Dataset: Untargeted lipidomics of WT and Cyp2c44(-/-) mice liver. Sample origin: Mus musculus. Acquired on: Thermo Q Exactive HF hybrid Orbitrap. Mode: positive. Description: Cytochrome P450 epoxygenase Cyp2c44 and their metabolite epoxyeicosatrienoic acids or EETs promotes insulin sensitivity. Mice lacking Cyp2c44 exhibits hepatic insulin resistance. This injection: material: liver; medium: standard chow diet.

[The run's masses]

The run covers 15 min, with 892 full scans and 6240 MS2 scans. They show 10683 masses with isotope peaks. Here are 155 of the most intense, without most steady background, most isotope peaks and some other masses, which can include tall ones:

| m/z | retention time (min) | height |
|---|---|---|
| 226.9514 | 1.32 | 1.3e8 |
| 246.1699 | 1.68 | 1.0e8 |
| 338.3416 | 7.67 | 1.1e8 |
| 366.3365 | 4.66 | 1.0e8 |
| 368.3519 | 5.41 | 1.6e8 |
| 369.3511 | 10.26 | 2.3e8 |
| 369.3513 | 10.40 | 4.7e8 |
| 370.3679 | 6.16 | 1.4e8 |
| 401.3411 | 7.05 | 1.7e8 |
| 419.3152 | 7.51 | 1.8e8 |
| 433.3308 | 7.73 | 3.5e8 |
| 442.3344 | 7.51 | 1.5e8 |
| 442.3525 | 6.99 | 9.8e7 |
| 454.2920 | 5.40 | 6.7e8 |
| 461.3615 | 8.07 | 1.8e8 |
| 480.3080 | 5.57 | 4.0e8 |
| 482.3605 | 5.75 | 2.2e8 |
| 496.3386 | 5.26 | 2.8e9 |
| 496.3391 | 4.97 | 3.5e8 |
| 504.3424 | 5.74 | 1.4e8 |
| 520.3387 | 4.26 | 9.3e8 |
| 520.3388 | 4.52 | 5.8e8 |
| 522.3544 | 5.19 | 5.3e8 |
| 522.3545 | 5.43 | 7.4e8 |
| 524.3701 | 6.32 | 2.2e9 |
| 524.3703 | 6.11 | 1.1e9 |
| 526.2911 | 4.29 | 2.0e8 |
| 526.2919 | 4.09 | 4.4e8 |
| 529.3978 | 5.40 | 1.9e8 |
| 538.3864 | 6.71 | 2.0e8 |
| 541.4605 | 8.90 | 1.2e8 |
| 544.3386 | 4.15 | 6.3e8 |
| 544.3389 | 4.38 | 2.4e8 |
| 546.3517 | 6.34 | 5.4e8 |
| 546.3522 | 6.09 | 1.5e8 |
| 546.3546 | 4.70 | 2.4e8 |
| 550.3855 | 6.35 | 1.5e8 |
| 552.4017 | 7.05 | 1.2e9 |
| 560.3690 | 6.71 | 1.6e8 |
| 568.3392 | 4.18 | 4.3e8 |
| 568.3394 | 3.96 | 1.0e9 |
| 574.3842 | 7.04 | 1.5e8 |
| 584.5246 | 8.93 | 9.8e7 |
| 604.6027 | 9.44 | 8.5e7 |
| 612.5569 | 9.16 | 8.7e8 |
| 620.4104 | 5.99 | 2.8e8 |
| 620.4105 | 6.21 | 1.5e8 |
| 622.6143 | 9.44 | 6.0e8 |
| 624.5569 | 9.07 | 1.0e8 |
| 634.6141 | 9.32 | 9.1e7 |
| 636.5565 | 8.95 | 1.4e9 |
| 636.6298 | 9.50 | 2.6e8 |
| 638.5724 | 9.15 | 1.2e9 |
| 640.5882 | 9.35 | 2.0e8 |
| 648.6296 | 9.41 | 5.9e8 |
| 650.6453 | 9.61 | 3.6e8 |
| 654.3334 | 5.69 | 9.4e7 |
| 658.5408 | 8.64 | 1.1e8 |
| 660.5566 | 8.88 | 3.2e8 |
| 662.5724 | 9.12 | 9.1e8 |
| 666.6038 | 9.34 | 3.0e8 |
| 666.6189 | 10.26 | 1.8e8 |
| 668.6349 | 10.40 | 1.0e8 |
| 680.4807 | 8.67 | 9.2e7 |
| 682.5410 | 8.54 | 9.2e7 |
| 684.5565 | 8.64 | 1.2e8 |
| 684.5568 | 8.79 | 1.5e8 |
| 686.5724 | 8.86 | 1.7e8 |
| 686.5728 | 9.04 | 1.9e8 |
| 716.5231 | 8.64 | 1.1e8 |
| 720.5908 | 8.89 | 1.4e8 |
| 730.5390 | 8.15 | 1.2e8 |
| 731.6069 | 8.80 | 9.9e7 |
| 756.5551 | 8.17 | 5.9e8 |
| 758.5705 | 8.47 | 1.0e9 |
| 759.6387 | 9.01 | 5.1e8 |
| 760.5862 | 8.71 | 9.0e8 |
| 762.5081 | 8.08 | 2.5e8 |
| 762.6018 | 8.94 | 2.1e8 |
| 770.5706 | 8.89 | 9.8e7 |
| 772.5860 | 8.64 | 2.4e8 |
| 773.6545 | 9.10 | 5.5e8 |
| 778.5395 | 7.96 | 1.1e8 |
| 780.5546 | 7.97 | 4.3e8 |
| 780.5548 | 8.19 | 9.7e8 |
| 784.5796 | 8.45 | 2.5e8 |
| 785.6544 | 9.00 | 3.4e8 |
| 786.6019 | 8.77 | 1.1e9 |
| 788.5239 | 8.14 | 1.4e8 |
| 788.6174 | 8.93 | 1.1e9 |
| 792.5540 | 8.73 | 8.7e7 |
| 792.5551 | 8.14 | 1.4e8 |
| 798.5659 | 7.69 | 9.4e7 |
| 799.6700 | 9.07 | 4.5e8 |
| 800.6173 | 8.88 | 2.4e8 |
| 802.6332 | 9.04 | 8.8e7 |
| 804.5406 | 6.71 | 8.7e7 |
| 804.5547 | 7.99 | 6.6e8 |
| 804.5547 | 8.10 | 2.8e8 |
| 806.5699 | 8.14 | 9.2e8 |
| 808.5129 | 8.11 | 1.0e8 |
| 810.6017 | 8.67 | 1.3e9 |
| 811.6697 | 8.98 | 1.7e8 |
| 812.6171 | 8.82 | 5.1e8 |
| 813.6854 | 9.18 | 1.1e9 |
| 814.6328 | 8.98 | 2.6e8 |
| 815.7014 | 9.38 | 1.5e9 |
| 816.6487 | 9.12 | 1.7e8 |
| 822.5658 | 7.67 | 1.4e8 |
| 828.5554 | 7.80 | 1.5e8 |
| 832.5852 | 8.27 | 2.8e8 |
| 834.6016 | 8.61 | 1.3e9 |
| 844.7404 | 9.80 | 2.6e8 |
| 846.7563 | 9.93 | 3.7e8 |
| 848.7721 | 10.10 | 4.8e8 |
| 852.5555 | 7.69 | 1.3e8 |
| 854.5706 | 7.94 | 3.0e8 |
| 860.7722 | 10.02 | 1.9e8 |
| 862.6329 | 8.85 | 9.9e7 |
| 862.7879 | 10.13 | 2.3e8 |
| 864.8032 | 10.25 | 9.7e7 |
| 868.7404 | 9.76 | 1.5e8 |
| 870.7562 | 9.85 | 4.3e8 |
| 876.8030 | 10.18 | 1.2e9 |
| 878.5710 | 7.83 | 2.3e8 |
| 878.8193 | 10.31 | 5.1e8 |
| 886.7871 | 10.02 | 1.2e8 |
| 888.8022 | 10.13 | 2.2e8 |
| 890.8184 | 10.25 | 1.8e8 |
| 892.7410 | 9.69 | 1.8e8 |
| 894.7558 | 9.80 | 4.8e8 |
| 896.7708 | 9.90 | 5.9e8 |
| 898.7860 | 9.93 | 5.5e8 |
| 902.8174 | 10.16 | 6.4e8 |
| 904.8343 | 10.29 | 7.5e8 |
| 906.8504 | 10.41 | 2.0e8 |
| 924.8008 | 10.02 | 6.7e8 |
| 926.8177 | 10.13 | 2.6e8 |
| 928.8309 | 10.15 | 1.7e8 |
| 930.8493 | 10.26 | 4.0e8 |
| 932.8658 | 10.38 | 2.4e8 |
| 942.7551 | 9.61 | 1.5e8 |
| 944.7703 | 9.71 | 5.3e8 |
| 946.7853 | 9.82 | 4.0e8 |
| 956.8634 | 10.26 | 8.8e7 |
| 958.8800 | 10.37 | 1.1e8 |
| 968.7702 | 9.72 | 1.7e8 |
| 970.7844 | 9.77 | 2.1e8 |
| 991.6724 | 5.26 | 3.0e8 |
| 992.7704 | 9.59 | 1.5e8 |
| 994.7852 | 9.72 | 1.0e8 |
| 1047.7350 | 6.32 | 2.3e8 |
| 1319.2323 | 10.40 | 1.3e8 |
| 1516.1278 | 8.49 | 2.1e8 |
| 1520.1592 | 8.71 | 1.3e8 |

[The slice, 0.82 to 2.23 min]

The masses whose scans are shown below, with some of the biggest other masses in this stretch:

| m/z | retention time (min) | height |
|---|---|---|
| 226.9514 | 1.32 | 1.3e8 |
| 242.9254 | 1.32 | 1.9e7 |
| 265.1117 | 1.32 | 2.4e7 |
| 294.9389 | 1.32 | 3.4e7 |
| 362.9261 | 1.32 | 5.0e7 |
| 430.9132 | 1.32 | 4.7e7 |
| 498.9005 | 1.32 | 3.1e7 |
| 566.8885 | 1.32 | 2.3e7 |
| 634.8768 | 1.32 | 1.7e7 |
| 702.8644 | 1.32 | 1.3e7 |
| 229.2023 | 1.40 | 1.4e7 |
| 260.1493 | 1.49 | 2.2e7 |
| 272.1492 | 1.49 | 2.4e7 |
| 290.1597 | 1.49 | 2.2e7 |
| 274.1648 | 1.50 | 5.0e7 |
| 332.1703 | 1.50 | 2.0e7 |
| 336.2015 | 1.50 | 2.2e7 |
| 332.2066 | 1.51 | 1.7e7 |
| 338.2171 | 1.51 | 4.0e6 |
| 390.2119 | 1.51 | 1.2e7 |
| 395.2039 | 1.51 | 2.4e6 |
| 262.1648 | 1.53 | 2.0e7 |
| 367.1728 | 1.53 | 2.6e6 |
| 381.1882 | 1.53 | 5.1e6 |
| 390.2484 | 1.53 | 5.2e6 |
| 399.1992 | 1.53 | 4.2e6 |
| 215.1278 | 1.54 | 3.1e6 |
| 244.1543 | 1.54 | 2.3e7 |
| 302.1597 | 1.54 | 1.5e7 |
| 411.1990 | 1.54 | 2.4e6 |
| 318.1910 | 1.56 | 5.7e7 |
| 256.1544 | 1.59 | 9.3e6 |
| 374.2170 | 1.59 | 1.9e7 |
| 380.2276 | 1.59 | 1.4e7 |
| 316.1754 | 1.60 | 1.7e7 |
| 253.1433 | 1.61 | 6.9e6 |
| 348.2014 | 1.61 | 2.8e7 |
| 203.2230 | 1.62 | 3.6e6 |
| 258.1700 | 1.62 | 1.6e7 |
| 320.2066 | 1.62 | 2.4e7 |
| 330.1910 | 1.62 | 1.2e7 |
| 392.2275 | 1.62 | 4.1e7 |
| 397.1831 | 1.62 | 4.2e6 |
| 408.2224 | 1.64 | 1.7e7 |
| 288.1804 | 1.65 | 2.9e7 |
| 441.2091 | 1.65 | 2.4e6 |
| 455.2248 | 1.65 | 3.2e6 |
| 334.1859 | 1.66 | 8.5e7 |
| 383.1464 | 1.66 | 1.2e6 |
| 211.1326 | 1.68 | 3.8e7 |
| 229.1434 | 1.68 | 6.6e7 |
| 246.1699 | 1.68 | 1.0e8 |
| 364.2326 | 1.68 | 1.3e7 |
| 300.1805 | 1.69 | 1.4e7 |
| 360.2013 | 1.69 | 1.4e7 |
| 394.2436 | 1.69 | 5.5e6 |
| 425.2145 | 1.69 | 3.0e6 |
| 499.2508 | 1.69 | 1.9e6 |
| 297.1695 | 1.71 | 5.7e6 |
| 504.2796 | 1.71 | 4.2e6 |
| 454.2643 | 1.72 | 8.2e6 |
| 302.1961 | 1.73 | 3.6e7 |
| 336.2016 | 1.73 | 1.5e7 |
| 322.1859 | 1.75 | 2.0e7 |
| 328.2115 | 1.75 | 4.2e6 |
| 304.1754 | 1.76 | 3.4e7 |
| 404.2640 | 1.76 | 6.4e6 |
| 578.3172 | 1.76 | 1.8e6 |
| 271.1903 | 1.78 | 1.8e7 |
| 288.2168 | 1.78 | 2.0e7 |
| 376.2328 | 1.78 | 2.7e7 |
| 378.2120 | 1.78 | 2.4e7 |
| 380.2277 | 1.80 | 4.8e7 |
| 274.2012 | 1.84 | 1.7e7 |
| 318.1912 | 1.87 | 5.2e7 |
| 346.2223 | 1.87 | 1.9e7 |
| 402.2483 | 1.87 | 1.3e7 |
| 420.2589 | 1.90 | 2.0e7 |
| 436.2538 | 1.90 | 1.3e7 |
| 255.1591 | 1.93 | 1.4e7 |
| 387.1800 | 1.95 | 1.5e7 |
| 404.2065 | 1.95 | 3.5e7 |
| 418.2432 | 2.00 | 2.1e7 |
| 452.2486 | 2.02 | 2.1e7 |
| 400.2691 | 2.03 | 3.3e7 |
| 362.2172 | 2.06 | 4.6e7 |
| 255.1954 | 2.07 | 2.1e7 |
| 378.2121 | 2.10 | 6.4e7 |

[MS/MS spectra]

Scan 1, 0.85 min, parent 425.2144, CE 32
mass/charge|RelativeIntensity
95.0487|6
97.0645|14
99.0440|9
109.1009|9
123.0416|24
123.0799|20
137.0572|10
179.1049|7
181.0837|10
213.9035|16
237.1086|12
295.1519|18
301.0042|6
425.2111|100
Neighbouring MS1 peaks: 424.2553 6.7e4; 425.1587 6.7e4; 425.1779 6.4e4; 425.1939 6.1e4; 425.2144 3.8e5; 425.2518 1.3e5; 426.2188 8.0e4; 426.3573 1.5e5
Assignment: C20H34NaO8+; most likely C20H34O8 as [M+Na]+. No structure assigned. The spectrum may be mixed.
Peaks:
  425.2111: precursor
  237.1086: C11H18NaO4+
  181.0837: C8H14NaO3+
  179.1049: C9H16NaO2+
  137.0572: C6H10NaO2+
  123.0416: C5H8NaO2+
  109.1009: C8H13+
  99.0440: C5H7O2+
  97.0645: C6H9O+
  95.0487: C6H7O+

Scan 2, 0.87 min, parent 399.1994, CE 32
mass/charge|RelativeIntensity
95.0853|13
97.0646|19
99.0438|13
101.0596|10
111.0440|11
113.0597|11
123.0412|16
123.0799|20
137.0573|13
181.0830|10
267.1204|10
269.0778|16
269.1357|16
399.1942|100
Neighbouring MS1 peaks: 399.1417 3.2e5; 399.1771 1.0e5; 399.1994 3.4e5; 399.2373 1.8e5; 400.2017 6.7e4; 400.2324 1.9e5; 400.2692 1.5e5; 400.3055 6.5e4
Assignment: Small ions: 95.0853 C7H11+. The spectrum may be mixed.

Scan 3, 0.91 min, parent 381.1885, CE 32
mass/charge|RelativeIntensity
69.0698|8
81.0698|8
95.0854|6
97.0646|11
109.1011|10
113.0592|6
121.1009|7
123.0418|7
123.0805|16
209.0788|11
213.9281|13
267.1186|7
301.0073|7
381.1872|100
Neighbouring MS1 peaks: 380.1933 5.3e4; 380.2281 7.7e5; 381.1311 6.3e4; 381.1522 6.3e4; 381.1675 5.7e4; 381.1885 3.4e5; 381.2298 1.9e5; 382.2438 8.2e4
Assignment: C18H30NaO7+; most likely C18H30O7 as [M+Na]+. No structure assigned. The spectrum may be mixed.
Peaks:
  381.1872: precursor
  267.1186: C12H20NaO5+
  209.0788: C9H14NaO4+
  123.0418: C5H8NaO2+
  113.0592: C6H9O2+
  109.1011: C8H13+
  97.0646: C6H9O+
  95.0854: C7H11+
  81.0698: C6H9+
  69.0698: C5H9+

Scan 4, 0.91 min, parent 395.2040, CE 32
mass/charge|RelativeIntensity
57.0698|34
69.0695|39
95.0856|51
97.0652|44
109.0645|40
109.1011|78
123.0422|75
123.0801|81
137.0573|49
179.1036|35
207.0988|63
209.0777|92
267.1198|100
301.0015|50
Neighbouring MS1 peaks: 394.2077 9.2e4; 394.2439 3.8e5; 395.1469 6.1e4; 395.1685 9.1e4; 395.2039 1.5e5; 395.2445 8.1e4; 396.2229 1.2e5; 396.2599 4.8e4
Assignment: C19H32NaO7+; most likely C19H32O7 as [M+Na]+. No structure assigned. The spectrum may be mixed.
Peaks:
  267.1198: C12H20NaO5+
  209.0777: C9H14NaO4+
  207.0988: C10H16NaO3+
  179.1036: C9H16NaO2+
  137.0573: C6H10NaO2+
  123.0422: C5H8NaO2+
  109.1011: C8H13+
  109.0645: C7H9O+
  97.0652: C6H9O+
  95.0856: C7H11+
  69.0695: C5H9+
  57.0698: C4H9+

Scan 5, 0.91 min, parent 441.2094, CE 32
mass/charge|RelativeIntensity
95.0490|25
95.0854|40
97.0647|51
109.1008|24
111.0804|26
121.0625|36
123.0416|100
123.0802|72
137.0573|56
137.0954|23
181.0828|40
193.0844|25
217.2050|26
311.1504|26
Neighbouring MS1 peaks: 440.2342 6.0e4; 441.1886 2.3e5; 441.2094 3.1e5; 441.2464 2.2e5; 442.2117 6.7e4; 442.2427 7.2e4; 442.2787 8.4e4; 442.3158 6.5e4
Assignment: C20H34NaO9+; most likely C20H34O9 as [M+Na]+. No structure assigned. This ion alone may not settle the call. The spectrum may be mixed.
Peaks:
  181.0828: C8H14NaO3+
  137.0954: C9H13O+
  137.0573: C6H10NaO2+
  123.0416: C5H8NaO2+
  121.0625: C6H10NaO+
  111.0804: C7H11O+
  109.1008: C8H13+
  97.0647: C6H9O+
  95.0854: C7H11+
  95.0490: C6H7O+

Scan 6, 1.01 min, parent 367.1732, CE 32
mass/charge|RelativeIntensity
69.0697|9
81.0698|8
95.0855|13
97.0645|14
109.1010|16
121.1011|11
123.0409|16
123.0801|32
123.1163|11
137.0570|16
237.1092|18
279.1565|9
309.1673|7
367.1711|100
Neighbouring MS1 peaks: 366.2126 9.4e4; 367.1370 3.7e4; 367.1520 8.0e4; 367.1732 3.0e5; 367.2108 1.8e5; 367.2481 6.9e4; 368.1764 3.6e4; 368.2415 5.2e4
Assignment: Ion formula probably C17H28NaO7+. This ion alone may not settle the call. The spectrum may be mixed.
Peaks:
  367.1711: precursor
  279.1565: C14H24NaO4+
  237.1092: C11H18NaO4+
  137.0570: C6H10NaO2+
  123.0409: C5H8NaO2+
  109.1010: C8H13+
  97.0645: C6H9O+
  95.0855: C7H11+
  81.0698: C6H9+
  69.0697: C5H9+

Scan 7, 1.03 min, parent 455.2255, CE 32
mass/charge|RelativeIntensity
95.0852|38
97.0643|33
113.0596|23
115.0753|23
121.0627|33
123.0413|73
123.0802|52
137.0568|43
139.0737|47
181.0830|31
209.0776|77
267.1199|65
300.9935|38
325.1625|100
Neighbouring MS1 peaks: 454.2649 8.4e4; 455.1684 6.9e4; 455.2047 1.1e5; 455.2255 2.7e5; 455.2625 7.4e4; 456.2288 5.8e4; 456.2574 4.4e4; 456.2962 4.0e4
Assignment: Small ions: 95.0852 C7H11+. Candidate ion formulas, none certain: C21H36NaO9+, score 0.15. The spectrum may be mixed.

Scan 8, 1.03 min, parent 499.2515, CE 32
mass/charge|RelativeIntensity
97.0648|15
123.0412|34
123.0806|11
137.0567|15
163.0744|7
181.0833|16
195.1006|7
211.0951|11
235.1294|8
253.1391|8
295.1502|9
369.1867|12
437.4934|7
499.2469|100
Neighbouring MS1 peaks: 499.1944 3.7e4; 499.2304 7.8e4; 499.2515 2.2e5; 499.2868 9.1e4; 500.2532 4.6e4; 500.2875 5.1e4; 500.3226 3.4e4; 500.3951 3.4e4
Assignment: Candidate ion formulas, none certain: C23H40NaO10+, score 0.40. The spectrum may be mixed.

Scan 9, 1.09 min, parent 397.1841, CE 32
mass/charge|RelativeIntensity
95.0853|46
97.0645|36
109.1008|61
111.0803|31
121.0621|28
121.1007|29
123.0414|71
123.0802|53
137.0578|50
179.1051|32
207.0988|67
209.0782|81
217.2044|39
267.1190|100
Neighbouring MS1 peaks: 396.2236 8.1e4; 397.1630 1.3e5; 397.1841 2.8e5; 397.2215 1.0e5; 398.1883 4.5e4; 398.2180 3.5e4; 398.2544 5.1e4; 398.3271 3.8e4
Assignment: Ion formula probably C18H30NaO8+. The spectrum may be mixed.
Peaks:
  267.1190: C12H20NaO5+
  209.0782: C9H14NaO4+
  207.0988: C10H16NaO3+
  137.0578: C6H10NaO2+
  123.0414: C5H8NaO2+
  121.0621: C6H10NaO+
  111.0803: C7H11O+
  109.1008: C8H13+
  97.0645: C6H9O+
  95.0853: C7H11+

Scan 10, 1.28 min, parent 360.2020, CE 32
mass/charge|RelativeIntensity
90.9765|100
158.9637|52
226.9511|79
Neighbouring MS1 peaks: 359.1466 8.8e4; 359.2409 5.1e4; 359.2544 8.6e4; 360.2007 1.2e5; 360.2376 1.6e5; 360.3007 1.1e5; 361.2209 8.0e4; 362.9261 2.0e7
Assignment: Ion formula probably C17H30NO7+. This ion alone may not settle the call. Much of the strong signal is not assigned to this ion. The spectrum may be mixed.

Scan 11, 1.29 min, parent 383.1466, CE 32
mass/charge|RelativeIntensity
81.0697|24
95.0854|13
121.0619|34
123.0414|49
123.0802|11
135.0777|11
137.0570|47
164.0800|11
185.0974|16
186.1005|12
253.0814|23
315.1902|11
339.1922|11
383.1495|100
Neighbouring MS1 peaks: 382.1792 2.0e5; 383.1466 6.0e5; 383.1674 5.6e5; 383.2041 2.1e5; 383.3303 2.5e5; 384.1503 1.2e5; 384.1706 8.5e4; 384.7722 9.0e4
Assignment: Small ions: 95.0854 C7H11+, 81.0697 C6H9+. The spectrum may be mixed.

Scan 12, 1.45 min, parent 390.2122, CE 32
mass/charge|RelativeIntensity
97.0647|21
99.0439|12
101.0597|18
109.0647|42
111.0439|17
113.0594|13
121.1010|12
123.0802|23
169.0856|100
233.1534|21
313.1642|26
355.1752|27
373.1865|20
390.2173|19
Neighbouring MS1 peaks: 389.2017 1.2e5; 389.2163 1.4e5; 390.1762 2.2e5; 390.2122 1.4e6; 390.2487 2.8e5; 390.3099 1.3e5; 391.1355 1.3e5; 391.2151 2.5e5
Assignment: C18H32NO8+; most likely C18H28O8 as [M+NH4]+. No structure assigned.
Peaks:
  373.1865: C18H29O8+
  355.1752: C18H27O7+
  313.1642: C16H25O6+
  233.1534: C15H21O2+
  169.0856: C9H13O3+
  113.0594: C6H9O2+
  111.0439: C6H7O2+
  109.0647: C7H9O+
  101.0597: C5H9O2+
  99.0439: C5H7O2+
  97.0647: C6H9O+

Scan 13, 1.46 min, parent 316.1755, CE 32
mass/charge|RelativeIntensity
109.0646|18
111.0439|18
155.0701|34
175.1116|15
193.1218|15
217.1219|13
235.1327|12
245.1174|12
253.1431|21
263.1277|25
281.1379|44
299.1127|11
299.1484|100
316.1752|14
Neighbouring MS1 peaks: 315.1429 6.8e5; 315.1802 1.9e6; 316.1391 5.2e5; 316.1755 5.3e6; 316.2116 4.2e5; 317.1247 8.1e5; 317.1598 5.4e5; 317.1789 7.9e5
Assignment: C15H26NO6+; most likely C15H22O6 as [M+NH4]+. No structure assigned.
Peaks:
  316.1752: precursor
  299.1484: C15H23O6+
  281.1379: C15H21O5+
  263.1277: C15H19O4+
  253.1431: C14H21O4+
  245.1174: C15H17O3+
  235.1327: C14H19O3+
  217.1219: C14H17O2+
  193.1218: C12H17O2+
  175.1116: C12H15O+
  155.0701: C8H11O3+
  111.0439: C6H7O2+
  109.0646: C7H9O+

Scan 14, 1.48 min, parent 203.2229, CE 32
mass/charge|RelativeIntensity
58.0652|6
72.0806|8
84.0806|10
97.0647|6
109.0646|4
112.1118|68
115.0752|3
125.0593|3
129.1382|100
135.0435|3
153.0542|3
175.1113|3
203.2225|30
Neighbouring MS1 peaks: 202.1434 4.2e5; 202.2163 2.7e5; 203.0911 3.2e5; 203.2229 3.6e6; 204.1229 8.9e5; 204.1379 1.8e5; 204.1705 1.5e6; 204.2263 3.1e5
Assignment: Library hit: Spermine; C10H26N4; [M+H]+; NCCCNCCCCNCCCN.
Peaks:
  203.2225: precursor
  129.1382: C7H17N2+ from *CCCCNCCCN
  84.0806: C5H10N+
  72.0806: C4H10N+
  58.0652: C3H8N+

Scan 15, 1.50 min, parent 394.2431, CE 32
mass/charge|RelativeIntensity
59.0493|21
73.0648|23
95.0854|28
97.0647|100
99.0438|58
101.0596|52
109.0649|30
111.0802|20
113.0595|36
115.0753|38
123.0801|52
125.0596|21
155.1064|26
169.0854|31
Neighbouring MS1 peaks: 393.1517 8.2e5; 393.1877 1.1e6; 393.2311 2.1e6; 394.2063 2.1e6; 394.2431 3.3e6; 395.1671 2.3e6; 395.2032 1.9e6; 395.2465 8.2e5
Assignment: C18H36NO8+; most likely C18H32O8 as [M+NH4]+. No structure assigned.
Peaks:
  169.0854: C9H13O3+
  155.1064: C9H15O2+
  125.0596: C7H9O2+
  115.0753: C6H11O2+
  113.0595: C6H9O2+
  111.0802: C7H11O+
  109.0649: C7H9O+
  101.0596: C5H9O2+
  99.0438: C5H7O2+
  97.0647: C6H9O+
  95.0854: C7H11+
  73.0648: C4H9O+
  59.0493: C3H7O+

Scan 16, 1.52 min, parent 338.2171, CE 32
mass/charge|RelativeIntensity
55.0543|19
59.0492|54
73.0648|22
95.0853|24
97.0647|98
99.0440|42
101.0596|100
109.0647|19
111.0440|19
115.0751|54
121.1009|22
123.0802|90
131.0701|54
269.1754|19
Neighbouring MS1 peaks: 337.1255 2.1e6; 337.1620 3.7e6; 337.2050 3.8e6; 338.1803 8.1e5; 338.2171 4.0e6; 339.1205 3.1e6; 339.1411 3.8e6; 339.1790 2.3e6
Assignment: C15H32NO7+; most likely C15H28O7 as [M+NH4]+. No structure assigned.
Peaks:
  131.0701: C6H11O3+
  115.0751: C6H11O2+
  111.0440: C6H7O2+
  109.0647: C7H9O+
  101.0596: C5H9O2+
  99.0440: C5H7O2+
  97.0647: C6H9O+
  95.0853: C7H11+
  73.0648: C4H9O+
  59.0492: C3H7O+
  55.0543: C4H7+

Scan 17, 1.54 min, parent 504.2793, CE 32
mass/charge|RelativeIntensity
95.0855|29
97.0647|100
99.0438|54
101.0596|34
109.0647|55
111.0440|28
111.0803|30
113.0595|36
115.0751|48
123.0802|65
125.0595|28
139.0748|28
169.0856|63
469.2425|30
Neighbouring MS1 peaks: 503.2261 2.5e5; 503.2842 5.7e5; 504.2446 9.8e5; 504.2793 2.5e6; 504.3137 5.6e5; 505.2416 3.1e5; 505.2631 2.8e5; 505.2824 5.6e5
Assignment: Neutral losses: H2O + NH3 to 469.2425. Candidate ion formulas, none certain: C24H42NO10+, score 0.74. Top candidate: [M+NH4]+ of C24H38O10. If C24H42NO10+: fragments: 469.2425 C24H37O9+, 169.0856 C9H13O3+, 139.0748 C8H11O2+, 125.0595 C7H9O2+, 115.0751 C6H11O2+, 113.0595 C6H9O2+, 111.0803 C7H11O+, 111.0440 C6H7O2+, 109.0647 C7H9O+, 101.0596 C5H9O2+, 99.0438 C5H7O2+, 97.0647 C6H9O+, 95.0855 C7H11+.

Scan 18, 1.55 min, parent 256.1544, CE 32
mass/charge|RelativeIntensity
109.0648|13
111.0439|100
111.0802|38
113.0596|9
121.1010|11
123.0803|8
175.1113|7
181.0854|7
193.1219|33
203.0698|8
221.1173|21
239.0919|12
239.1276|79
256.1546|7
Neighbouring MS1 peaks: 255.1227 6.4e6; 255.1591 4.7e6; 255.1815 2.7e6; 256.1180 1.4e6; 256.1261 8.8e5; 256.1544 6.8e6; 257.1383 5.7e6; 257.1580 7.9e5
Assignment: Composition C13H22NO4+; not identified further.
Peaks:
  256.1546: precursor
  239.1276: C13H19O4+
  221.1173: C13H17O3+
  193.1219: C12H17O2+
  181.0854: C10H13O3+
  175.1113: C12H15O+
  113.0596: C6H9O2+
  111.0802: C7H11O+
  111.0439: C6H7O2+
  109.0648: C7H9O+

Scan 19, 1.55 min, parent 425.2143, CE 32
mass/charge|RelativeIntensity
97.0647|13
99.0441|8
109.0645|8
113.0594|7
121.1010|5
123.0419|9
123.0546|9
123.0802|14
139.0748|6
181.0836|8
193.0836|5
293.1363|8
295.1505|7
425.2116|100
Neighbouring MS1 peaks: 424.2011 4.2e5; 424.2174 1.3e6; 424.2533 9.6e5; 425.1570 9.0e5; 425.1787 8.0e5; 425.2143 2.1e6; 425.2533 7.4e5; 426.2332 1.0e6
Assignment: C20H34NaO8+; most likely C20H34O8 as [M+Na]+. No structure assigned. A better scan would help confirm this. The spectrum may be mixed.
Peaks:
  425.2116: precursor
  295.1505: C14H24NaO5+
  293.1363: C14H22NaO5+
  193.0836: C9H14NaO3+
  181.0836: C8H14NaO3+
  139.0748: C8H11O2+
  123.0419: C5H8NaO2+
  113.0594: C6H9O2+
  109.0645: C7H9O+
  99.0441: C5H7O2+
  97.0647: C6H9O+

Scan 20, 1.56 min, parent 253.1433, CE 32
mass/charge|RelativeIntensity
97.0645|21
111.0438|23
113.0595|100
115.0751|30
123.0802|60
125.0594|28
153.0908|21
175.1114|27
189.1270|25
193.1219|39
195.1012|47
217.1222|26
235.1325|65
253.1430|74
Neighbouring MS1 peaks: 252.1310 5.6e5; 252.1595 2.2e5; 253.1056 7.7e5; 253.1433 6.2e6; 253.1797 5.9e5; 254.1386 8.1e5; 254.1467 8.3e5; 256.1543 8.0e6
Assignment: Elutes with scan 13, whose fragments include this mass, so it may be a piece formed before the scan. Without that clue: Composition C14H21O4+; not identified further.
Peaks:
  253.1430: precursor
  235.1325: C14H19O3+
  217.1222: C14H17O2+
  195.1012: C11H15O3+
  193.1219: C12H17O2+
  189.1270: C13H17O+
  175.1114: C12H15O+
  153.0908: C9H13O2+
  125.0594: C7H9O2+
  115.0751: C6H11O2+
  113.0595: C6H9O2+
  111.0438: C6H7O2+
  97.0645: C6H9O+

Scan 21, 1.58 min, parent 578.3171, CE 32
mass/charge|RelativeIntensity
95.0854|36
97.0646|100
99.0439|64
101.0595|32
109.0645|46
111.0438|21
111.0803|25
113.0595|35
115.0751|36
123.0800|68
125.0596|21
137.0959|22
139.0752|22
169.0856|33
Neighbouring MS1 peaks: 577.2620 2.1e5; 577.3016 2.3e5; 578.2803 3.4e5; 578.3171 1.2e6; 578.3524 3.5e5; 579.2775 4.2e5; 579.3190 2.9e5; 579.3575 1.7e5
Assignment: Small ions: 95.0854 C7H11+. Candidate ion formulas, none certain: C27H48NO12+, score 0.47.

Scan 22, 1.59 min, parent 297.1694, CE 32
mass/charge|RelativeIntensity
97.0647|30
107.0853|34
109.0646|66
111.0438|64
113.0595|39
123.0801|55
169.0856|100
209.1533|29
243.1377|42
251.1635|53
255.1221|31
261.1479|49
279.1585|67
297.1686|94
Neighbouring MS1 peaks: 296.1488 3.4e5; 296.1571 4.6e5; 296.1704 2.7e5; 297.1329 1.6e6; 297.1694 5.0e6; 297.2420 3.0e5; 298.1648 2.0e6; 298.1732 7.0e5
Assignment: Composition C16H25O5+; not identified further.
Peaks:
  297.1686: precursor
  279.1585: C16H23O4+
  261.1479: C16H21O3+
  255.1221: C13H19O5+
  251.1635: C15H23O3+
  243.1377: C16H19O2+
  209.1533: C13H21O2+
  169.0856: C9H13O3+
  113.0595: C6H9O2+
  111.0438: C6H7O2+
  109.0646: C7H9O+
  107.0853: C8H11+
  97.0647: C6H9O+

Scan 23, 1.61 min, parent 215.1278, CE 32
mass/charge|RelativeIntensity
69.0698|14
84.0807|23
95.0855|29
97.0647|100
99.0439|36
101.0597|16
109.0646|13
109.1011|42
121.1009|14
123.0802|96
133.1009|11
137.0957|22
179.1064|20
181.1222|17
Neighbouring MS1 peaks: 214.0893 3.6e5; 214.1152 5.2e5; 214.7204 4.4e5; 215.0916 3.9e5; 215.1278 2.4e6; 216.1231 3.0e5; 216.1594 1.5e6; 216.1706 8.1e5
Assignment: Level 4: C11H19O4+.
Peaks:
  179.1064: C11H15O2+
  137.0957: C9H13O+
  133.1009: C10H13+
  109.1011: C8H13+
  109.0646: C7H9O+
  101.0597: C5H9O2+
  99.0439: C5H7O2+
  97.0647: C6H9O+
  95.0855: C7H11+
  69.0698: C5H9+

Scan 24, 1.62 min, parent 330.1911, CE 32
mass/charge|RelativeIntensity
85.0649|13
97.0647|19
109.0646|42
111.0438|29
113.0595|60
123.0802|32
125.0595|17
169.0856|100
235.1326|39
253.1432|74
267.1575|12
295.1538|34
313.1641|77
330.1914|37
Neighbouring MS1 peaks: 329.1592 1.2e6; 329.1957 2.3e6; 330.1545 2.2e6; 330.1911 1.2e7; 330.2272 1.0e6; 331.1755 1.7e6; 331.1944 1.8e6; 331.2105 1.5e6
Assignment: C16H28NO6+; most likely C16H24O6 as [M+NH4]+. No structure assigned.
Peaks:
  330.1914: precursor
  313.1641: C16H25O6+
  295.1538: C16H23O5+
  267.1575: C15H23O4+
  253.1432: C14H21O4+
  235.1326: C14H19O3+
  169.0856: C9H13O3+
  125.0595: C7H9O2+
  113.0595: C6H9O2+
  111.0438: C6H7O2+
  109.0646: C7H9O+
  97.0647: C6H9O+
  85.0649: C5H9O+

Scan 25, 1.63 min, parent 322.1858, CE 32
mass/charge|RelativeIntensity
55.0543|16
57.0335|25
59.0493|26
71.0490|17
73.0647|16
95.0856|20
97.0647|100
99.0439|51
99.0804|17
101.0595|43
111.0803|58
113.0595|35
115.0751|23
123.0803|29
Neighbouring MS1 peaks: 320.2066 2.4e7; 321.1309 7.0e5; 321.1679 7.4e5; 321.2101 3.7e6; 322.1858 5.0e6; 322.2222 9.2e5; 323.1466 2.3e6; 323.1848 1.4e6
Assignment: C14H28NO7+; most likely C14H24O7 as [M+NH4]+. No structure assigned.
Peaks:
  115.0751: C6H11O2+
  113.0595: C6H9O2+
  111.0803: C7H11O+
  101.0595: C5H9O2+
  99.0804: C6H11O+
  99.0439: C5H7O2+
  97.0647: C6H9O+
  95.0856: C7H11+
  73.0647: C4H9O+
  71.0490: C4H7O+
  59.0493: C3H7O+
  57.0335: C3H5O+
  55.0543: C4H7+

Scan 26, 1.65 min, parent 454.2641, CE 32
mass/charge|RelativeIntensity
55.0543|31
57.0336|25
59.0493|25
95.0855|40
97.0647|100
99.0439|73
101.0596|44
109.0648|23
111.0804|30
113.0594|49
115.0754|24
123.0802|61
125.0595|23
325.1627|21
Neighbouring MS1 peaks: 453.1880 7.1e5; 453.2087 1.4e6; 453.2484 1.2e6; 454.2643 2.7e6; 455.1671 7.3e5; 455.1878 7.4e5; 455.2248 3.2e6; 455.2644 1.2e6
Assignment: C20H40NO10+; most likely C20H36O10 as [M+NH4]+. No structure assigned.
Peaks:
  325.1627: C17H25O6+
  125.0595: C7H9O2+
  115.0754: C6H11O2+
  113.0594: C6H9O2+
  111.0804: C7H11O+
  109.0648: C7H9O+
  101.0596: C5H9O2+
  99.0439: C5H7O2+
  97.0647: C6H9O+
  95.0855: C7H11+
  59.0493: C3H7O+
  57.0336: C3H5O+
  55.0543: C4H7+

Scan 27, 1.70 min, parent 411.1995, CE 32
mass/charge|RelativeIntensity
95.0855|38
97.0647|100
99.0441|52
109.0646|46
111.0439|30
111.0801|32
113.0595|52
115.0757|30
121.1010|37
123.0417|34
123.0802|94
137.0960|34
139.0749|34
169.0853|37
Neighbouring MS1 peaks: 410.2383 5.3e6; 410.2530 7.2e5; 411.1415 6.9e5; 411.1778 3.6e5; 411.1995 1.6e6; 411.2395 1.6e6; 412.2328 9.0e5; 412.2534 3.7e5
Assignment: Small ions: 115.0757 C6H11O2+, 95.0855 C7H11+. Candidate ion formulas, none certain: C19H32NaO8+, score 0.19; C21H31O8+, score 0.12. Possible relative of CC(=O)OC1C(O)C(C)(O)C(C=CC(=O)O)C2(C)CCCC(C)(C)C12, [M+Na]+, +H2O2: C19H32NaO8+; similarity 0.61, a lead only. The spectrum may be mixed.

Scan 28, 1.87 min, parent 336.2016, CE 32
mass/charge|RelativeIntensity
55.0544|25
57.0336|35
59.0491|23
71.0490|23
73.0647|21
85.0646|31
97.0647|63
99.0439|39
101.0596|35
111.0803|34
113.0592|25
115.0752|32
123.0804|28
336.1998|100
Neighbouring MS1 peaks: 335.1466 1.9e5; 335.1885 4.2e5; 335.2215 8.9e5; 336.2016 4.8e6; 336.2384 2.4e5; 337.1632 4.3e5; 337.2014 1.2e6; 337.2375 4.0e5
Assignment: C15H30NO7+; most likely C15H26O7 as [M+NH4]+. No structure assigned.
Peaks:
  336.1998: precursor
  115.0752: C6H11O2+
  113.0592: C6H9O2+
  111.0803: C7H11O+
  101.0596: C5H9O2+
  99.0439: C5H7O2+
  97.0647: C6H9O+
  85.0646: C5H9O+
  73.0647: C4H9O+
  71.0490: C4H7O+
  59.0491: C3H7O+
  57.0336: C3H5O+
  55.0544: C4H7+

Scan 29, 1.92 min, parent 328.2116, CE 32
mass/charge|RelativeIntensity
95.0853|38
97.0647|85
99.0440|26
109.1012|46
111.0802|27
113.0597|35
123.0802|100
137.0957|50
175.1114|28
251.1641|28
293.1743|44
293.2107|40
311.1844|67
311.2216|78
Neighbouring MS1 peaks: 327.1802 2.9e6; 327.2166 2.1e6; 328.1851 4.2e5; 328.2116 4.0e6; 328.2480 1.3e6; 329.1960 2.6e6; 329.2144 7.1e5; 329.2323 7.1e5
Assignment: C17H30NO5+; most likely C17H26O5 as [M+NH4]+. No structure assigned.
Peaks:
  311.1844: C17H27O5+
  293.1743: C17H25O4+
  251.1641: C15H23O3+
  175.1114: C12H15O+
  137.0957: C9H13O+
  113.0597: C6H9O2+
  111.0802: C7H11O+
  109.1012: C8H13+
  99.0440: C5H7O2+
  97.0647: C6H9O+
  95.0853: C7H11+

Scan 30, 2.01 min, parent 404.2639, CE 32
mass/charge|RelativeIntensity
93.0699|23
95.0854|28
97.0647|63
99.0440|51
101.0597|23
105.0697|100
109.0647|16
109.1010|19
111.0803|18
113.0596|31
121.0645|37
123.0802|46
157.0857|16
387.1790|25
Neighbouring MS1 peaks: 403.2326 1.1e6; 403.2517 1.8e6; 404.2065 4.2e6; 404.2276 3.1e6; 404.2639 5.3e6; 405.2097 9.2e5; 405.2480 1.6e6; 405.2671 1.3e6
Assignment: C20H38NO7+; most likely C20H34O7 as [M+NH4]+. No structure assigned. The spectrum may be mixed.
Peaks:
  157.0857: C8H13O3+
  121.0645: C8H9O+
  113.0596: C6H9O2+
  111.0803: C7H11O+
  109.1010: C8H13+
  109.0647: C7H9O+
  105.0697: C8H9+
  101.0597: C5H9O2+
  99.0440: C5H7O2+
  97.0647: C6H9O+
  95.0854: C7H11+
  93.0699: C7H9+

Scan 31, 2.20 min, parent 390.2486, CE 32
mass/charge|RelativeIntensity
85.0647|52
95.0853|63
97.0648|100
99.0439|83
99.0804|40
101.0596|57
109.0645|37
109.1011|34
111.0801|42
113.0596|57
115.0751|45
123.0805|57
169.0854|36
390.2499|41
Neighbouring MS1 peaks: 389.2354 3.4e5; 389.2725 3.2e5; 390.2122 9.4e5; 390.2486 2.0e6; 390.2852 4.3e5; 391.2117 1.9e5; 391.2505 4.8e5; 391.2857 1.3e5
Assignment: This mass peaks at the same time as that of scan 4, and together they fit one molecule, C19H32O7, as [M+Na]+ there and [M+NH4]+ here. The ion is then C19H36NO7+.
Peaks:
  390.2499: precursor
  169.0854: C9H13O3+
  115.0751: C6H11O2+
  113.0596: C6H9O2+
  111.0801: C7H11O+
  109.1011: C8H13+
  109.0645: C7H9O+
  101.0596: C5H9O2+
  99.0804: C6H11O+
  99.0439: C5H7O2+
  97.0648: C6H9O+
  95.0853: C7H11+
  85.0647: C5H9O+

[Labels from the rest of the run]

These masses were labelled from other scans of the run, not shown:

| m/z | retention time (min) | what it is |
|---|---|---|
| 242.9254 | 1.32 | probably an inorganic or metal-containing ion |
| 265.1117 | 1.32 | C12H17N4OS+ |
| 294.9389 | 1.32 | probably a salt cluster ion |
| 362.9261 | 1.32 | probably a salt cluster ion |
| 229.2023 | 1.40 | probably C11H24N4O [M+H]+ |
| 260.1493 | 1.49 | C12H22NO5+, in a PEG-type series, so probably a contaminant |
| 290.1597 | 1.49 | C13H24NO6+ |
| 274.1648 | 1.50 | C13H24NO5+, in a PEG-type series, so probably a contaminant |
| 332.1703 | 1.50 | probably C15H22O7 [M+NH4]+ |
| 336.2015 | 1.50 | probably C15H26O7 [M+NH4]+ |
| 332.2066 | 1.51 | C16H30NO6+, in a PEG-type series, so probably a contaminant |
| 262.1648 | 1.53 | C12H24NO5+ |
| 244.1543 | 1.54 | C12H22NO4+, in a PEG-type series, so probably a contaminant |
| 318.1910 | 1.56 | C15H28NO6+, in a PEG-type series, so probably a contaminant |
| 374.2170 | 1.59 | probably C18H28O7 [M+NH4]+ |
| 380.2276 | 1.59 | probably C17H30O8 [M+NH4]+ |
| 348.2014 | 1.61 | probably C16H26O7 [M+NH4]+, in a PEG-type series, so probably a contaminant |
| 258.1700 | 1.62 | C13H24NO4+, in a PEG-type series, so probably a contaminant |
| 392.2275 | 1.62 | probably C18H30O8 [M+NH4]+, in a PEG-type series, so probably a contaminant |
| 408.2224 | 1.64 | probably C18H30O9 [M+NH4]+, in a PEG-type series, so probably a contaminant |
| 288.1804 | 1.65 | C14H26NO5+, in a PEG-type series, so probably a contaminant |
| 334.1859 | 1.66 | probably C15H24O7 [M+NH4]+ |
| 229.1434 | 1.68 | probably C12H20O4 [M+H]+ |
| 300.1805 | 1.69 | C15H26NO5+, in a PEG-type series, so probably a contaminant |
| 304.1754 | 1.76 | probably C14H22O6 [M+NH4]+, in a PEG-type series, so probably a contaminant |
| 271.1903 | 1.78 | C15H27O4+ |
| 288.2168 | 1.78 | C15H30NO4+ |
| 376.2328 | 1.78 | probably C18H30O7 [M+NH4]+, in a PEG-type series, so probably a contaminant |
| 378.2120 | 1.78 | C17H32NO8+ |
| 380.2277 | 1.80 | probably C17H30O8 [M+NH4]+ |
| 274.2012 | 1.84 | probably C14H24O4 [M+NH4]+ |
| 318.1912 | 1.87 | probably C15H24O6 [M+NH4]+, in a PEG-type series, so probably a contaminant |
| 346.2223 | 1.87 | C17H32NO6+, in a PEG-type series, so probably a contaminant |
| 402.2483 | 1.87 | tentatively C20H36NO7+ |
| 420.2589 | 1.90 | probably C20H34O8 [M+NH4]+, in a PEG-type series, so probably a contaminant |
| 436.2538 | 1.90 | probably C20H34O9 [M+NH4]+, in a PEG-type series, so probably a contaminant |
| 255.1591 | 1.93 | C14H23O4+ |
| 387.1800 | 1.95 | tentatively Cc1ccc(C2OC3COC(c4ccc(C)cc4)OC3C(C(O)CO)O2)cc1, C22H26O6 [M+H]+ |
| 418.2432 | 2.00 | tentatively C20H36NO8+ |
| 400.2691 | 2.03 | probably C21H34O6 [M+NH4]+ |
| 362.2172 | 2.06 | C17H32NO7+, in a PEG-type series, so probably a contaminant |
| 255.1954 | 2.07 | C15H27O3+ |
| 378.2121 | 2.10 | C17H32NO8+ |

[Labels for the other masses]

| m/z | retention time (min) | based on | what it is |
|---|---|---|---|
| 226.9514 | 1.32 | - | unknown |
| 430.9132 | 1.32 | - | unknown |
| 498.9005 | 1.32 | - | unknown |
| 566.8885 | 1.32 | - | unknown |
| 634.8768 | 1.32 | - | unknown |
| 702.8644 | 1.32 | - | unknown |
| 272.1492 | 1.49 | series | probably an ethoxylated polymer, one of a series 44.026 Da apart in neutral mass |
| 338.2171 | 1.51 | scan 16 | probably C15H28O7 [M+NH4]+ |
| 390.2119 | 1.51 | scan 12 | probably C18H28O8 [M+NH4]+ |
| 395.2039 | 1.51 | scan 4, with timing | probably [M+Na]+ of the molecule that gives 390.2484 (C19H32O7), in a PEG-type series, so probably a contaminant |
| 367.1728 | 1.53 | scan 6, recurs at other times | tentatively C17H28NaO7+ (the spectrum may be mixed) (perhaps background, or a peak's tail) |
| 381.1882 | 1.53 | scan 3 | probably C18H30O7 [M+Na]+ (the spectrum may be mixed) |
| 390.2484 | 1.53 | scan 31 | probably C19H32O7 [M+NH4]+, in a PEG-type series, so probably a contaminant |
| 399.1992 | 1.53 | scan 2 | unknown |
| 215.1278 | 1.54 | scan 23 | C11H19O4+ |
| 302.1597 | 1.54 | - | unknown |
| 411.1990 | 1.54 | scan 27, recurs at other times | unknown (perhaps background, or a peak's tail) |
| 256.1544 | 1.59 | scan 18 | C13H22NO4+, in a PEG-type series, so probably a contaminant |
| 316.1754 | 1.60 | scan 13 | probably C15H22O6 [M+NH4]+, in a PEG-type series, so probably a contaminant |
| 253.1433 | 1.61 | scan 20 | C14H21O4+ |
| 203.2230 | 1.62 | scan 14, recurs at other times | putatively Spermine, C10H26N4 [M+H]+ (perhaps background, or a peak's tail) |
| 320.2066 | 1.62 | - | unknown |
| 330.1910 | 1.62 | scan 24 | probably C16H24O6 [M+NH4]+ |
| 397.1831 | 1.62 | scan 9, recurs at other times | tentatively C18H30NaO8+ (the spectrum may be mixed) (perhaps background, or a peak's tail) |
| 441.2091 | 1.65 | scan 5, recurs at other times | probably C20H34O9 [M+Na]+ (the spectrum may be mixed) (perhaps background, or a peak's tail) |
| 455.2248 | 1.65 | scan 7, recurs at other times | unknown (perhaps background, or a peak's tail) |
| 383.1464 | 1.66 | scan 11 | unknown |
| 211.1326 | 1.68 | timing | probably [M+H-H2O]+ of the molecule that gives 229.1434 (C12H20O4) |
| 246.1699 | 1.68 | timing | probably [M+NH4]+ of the molecule that gives 229.1434 (C12H20O4) |
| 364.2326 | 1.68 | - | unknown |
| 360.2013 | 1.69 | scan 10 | tentatively C17H30NO7+ (the spectrum may be mixed), in a PEG-type series, so probably a contaminant |
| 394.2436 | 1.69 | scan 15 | probably C18H32O8 [M+NH4]+ |
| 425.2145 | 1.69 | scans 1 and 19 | probably C20H34O8 [M+Na]+ (the spectrum may be mixed) |
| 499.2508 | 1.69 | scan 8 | unknown |
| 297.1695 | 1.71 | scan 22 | C16H25O5+ |
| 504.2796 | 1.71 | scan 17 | unknown |
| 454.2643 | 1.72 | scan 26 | probably C20H36O10 [M+NH4]+ |
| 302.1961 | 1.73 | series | probably an ethoxylated polymer, one of a series 44.026 Da apart in neutral mass |
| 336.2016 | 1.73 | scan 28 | probably C15H26O7 [M+NH4]+ |
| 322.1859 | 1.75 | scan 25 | probably C14H24O7 [M+NH4]+ |
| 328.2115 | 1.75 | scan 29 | probably C17H26O5 [M+NH4]+ |
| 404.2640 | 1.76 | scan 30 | probably C20H34O7 [M+NH4]+ (the spectrum may be mixed) |
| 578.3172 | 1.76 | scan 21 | unknown |
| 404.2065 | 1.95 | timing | probably [M+NH4]+ of the molecule that gives 387.1800 (C22H26O6) |
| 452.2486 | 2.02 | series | probably an ethoxylated polymer, one of a series 44.026 Da apart in neutral mass |

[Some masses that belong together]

- At 1.53 min, 2 masses probably come from one molecule, C19H32O7, in a PEG-type series, so probably a contaminant: 390.2484 [M+NH4]+ and 395.2039 [M+Na]+.
- At 1.68 min, 3 masses probably come from one molecule, C12H20O4: 229.1434 [M+H]+, 246.1699 [M+NH4]+ and 211.1326 [M+H-H2O]+.
- At 1.95 min, 2 masses probably come from one molecule, tentatively Cc1ccc(C2OC3COC(c4ccc(C)cc4)OC3C(C(O)CO)O2)cc1 (C22H26O6): 387.1800 [M+H]+ and 404.2065 [M+NH4]+.